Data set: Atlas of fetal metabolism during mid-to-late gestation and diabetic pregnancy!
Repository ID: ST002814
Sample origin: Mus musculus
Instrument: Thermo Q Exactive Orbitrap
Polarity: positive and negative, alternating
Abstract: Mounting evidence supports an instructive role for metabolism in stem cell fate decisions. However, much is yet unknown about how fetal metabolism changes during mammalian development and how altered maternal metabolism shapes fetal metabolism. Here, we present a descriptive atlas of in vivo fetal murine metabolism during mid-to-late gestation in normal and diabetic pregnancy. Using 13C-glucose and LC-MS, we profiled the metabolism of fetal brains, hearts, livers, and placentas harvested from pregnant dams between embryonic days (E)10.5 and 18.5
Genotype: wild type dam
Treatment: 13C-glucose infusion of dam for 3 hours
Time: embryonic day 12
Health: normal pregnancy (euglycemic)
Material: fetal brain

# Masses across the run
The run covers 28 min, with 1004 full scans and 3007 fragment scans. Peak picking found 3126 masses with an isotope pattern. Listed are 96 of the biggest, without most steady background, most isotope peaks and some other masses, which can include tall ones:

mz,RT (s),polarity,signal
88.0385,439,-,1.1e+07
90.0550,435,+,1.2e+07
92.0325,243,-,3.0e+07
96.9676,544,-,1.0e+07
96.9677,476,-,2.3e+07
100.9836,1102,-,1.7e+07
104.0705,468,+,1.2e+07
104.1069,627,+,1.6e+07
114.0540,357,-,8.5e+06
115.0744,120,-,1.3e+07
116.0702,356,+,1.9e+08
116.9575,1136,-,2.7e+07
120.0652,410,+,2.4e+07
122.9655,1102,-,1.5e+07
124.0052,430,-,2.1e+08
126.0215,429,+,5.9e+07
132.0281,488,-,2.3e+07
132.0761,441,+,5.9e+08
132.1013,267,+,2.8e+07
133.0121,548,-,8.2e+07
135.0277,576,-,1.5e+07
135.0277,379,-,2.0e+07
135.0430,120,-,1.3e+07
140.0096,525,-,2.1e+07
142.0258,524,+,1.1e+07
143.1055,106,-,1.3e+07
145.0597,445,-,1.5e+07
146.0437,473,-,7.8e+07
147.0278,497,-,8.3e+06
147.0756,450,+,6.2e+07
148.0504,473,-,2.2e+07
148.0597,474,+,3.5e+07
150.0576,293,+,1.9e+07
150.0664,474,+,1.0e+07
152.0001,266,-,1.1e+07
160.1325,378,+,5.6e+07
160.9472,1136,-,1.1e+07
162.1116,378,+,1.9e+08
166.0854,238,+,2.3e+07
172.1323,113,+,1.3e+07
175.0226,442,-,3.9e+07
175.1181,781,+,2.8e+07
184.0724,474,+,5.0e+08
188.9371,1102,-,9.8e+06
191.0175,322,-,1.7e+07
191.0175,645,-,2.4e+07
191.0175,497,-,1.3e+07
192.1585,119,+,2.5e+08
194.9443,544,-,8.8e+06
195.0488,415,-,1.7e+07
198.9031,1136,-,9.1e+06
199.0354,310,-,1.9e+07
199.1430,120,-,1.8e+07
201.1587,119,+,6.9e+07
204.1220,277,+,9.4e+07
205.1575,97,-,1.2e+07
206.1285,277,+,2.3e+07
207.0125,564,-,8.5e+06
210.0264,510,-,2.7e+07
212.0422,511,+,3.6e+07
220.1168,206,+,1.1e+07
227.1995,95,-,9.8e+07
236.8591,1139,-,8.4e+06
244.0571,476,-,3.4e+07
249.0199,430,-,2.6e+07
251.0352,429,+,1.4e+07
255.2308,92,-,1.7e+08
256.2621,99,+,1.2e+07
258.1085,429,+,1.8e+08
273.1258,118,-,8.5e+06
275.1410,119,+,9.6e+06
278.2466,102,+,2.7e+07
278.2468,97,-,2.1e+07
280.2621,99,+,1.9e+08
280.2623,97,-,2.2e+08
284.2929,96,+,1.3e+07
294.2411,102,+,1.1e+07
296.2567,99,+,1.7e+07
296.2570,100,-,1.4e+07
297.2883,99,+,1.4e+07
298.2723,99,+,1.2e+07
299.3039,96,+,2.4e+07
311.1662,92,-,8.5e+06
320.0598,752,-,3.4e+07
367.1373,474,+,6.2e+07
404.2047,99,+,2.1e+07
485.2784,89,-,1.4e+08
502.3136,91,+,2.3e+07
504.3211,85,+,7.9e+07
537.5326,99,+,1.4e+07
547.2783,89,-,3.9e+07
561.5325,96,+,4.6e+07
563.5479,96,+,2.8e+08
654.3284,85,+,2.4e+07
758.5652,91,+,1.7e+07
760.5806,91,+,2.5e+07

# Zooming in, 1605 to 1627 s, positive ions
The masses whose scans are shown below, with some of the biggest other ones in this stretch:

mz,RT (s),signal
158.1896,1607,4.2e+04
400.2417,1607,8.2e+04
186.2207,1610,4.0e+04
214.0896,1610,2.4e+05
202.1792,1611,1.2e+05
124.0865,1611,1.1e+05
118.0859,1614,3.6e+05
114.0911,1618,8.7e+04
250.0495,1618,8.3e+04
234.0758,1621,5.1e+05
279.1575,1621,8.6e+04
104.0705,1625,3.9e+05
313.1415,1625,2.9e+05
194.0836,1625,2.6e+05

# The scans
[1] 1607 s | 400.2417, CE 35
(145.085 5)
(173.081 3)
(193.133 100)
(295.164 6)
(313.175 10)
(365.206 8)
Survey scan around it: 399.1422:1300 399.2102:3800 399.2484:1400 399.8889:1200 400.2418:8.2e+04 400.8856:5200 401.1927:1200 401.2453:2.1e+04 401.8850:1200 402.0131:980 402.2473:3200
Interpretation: Formula candidates: C19H34N3O6+ 0.79. If right, neutral C19H33N3O6, [M+H]+. If C19H34N3O6+: assigned ions: 365.206 C19H29N2O5+, 313.175 C15H25N2O5+, 295.164 C15H23N2O4+, 193.133 C11H17N2O+, 145.085 C7H13O3+.

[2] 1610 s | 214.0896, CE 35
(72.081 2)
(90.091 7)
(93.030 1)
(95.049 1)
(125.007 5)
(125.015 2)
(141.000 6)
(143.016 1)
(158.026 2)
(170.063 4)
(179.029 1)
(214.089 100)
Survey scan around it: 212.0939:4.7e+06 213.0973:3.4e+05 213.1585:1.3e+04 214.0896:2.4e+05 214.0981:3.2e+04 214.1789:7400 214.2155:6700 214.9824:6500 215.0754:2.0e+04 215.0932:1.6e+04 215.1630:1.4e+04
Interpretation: Ion formula probably C7H18NO4S+. What was isolated is the M+2 isotope of that ion.

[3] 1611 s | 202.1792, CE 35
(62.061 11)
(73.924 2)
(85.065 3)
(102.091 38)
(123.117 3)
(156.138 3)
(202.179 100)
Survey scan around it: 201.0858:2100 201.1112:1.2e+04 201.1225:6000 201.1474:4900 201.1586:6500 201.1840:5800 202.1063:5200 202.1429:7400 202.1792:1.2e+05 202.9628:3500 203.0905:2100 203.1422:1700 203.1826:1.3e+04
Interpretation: [M+H]+ of C11H23NO2, probably 4-Hydroxy-1-(2-hydroxyethyl)-2,2,6,6-tetramethylpiperidine, CC1(C)CC(O)CC(C)(C)N1CCO. Likely class: Piperidines.
Possible structures for C11H23NO2 [M+H]+ (probability): 4-Hydroxy-1-(2-hydroxyethyl)-2,2,6,6-tetramethylpiperidine, CC1(C)CC(O)CC(C)(C)N1CCO, p=0.78 | 1-(2-hydroxyethyl)-2,2,5,6-tetramethylpiperidin-4-ol, CC1C(O)CC(C)(C)N(CCO)C1C, p=0.04 | 1-(2-hydroxyethyl)-2,2,5,5-tetramethylpiperidin-4-ol, CC1(C)CN(CCO)C(C)(C)CC1O, p=0.04 | other, p=0.14
Assigned peaks: 202.179 C11H24NO2+ (precursor) | 156.138 C9H18NO+ (loss of C2H6O) | 123.117 C9H15+ | 102.091 C5H12NO+ (loss of C6H12O) | 85.065 C5H9O+ (loss of C6H15NO) | 62.061 C2H8NO+ (loss of C9H16O)

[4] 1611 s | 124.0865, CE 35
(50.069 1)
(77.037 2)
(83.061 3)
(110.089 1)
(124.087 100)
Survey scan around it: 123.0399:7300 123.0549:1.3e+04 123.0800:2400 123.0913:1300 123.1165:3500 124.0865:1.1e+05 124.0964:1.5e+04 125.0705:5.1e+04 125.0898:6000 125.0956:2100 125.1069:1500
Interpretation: Ion formula probably C6H10N3+.

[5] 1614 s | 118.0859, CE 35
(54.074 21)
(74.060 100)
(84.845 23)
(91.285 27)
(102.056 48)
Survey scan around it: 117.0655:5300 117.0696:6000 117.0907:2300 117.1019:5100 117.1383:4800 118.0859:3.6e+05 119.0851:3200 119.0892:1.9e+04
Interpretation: Ion formula C5H12NO2+; adduct and structure open.
Assigned peaks: 102.056 C4H8NO2+ (loss of CH4) | 74.060 C3H8NO+ (loss of C2H4O)

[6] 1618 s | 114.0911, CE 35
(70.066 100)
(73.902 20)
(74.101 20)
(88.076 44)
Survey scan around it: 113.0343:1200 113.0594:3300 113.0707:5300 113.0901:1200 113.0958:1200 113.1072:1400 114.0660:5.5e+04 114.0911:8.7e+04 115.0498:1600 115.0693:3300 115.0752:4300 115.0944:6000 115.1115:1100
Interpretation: C6H12NO+; most likely C6H11NO as [M+H]+. No structure assigned.
Possible structures for C6H11NO [M+H]+ (probability): 2,4,5-trimethyl-2,5-dihydro-1,3-oxazole, CC1=NC(C)OC1C, p=0.14 | other, p=0.86
Assigned peaks: 88.076 C4H10NO+ (loss of C2H2) | 70.066 C4H8N+ (loss of C2H4O)

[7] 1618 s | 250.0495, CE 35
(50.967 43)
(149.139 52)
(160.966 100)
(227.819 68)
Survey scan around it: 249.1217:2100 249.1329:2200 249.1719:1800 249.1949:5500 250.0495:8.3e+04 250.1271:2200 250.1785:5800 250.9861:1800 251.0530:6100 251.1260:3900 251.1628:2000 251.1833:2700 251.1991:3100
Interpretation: Likely inorganic or metal-containing ion.

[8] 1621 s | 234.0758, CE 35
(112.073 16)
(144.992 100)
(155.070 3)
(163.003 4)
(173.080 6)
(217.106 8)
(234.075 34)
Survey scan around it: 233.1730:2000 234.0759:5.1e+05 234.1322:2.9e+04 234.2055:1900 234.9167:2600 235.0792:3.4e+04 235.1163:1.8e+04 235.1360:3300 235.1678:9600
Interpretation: [M+Na]+ of C7H17NO4S; best candidate, uncertain: C[N+](C)(CCO)CCCS(=O)(=O)[O-]. Likely class: Organic sulfonic acids and derivatives.
Possible structures for C7H17NO4S [M+Na]+ (probability): C[N+](C)(CCO)CCCS(=O)(=O)[O-], p=0.59 | other, p=0.41
Assigned peaks: 234.075 C7H17NNaO4S+ (precursor) | 163.003 C3H8NaO4S+ (loss of C4H9N) | 144.992 C3H6NaO3S+ (loss of C4H11NO) | 112.073 C4H11NNaO+ (loss of C3H6O3S)

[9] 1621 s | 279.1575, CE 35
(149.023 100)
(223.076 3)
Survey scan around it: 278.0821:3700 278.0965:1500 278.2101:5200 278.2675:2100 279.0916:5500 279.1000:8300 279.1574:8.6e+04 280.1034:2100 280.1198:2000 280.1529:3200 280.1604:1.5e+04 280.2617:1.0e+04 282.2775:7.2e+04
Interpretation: C16H23O4+; most likely C16H22O4 as [M+H]+. No structure assigned. Likely class: Benzene and substituted derivatives.
Assigned peaks: 149.023 C8H5O3+ (loss of C8H18O)

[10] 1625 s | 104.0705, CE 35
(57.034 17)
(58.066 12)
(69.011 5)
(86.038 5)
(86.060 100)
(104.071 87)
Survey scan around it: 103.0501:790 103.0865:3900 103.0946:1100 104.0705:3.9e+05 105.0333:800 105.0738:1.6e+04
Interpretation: [M+H]+ of C4H9NO2; best candidate, uncertain: 3-aminoisobutanoic acid, CC(CN)C(=O)O.
Possible structures for C4H9NO2 [M+H]+ (probability): 3-aminoisobutanoic acid, CC(CN)C(=O)O, p=0.62 | other, p=0.38
Assigned peaks: 104.071 C4H10NO2+ (precursor) | 86.060 C4H8NO+ (loss of H2O) | 58.066 C3H8N+ (loss of CH2O2) | 57.034 C3H5O+ (loss of CH5NO)

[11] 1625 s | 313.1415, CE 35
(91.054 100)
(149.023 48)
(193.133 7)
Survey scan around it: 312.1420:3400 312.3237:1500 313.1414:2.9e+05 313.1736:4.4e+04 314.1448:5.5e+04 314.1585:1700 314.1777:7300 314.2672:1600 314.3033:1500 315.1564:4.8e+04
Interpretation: [M+H]+ of C19H20O4; probably Benzyl butyl phthalate, CCCCOC(=O)c1ccccc1C(=O)OCc1ccccc1 or a near isomer. Likely class: Benzene and substituted derivatives.
Assigned peaks: 149.023 C8H5O3+ (loss of C11H16O) | 91.054 C7H7+

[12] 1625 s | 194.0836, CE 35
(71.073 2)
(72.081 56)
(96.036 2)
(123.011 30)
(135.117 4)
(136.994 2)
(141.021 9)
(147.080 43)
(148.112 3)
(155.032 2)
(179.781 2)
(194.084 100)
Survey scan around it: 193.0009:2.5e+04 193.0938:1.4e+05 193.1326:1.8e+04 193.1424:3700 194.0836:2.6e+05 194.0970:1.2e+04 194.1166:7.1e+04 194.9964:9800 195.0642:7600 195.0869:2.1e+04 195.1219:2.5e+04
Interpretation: C7H16NO3S+; most likely C7H17NO4S as [M+H-H2O]+. No structure assigned. A better scan would help confirm this.
Possible structures for C7H17NO4S [M+H-H2O]+ (probability): 3-[2-hydroxypropyl(methyl)amino]propane-1-sulfonic acid, CC(O)CN(C)CCCS(=O)(=O)O, p=0.32 | other, p=0.68
Assigned peaks: 194.084 C7H16NO3S+ (precursor) | 123.011 C3H7O3S+ (loss of C4H9N) | 72.081 C4H10N+ (loss of C3H6O3S)

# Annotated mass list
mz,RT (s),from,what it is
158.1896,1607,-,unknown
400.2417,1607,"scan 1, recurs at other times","unknown (perhaps background, or a peak's tail)"
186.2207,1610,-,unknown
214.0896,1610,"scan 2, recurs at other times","perhaps an isotope peak of C7H18NO4S+ (perhaps background, or a peak's tail)"
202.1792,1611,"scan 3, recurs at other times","likely 4-Hydroxy-1-(2-hydroxyethyl)-2,2,6,6-tetramethylpiperidine, C11H23NO2 [M+H]+, usually a lab contaminant (perhaps background, or a peak's tail)"
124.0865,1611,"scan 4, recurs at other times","tentatively C6H10N3+ (perhaps background, or a peak's tail)"
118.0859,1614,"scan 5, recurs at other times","C5H12NO2+ (perhaps background, or a peak's tail)"
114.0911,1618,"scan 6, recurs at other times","probably C6H11NO [M+H]+ (perhaps background, or a peak's tail)"
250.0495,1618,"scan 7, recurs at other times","probably an inorganic or metal-containing ion (perhaps background, or a peak's tail)"
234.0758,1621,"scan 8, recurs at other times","tentatively C[N+](C)(CCO)CCCS(=O)(=O)[O-], C7H17NO4S [M+Na]+, usually a lab contaminant (perhaps background, or a peak's tail)"
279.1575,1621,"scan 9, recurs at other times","probably C16H22O4 [M+H]+ (perhaps background, or a peak's tail)"
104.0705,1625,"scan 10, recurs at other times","tentatively 3-aminoisobutanoic acid, C4H9NO2 [M+H]+ (perhaps background, or a peak's tail)"
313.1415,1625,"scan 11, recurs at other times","likely Benzyl butyl phthalate or an isomer, C19H20O4 [M+H]+, usually a lab contaminant (perhaps background, or a peak's tail)"
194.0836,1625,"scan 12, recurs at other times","probably C7H17NO4S [M+H-H2O]+ (perhaps background, or a peak's tail)"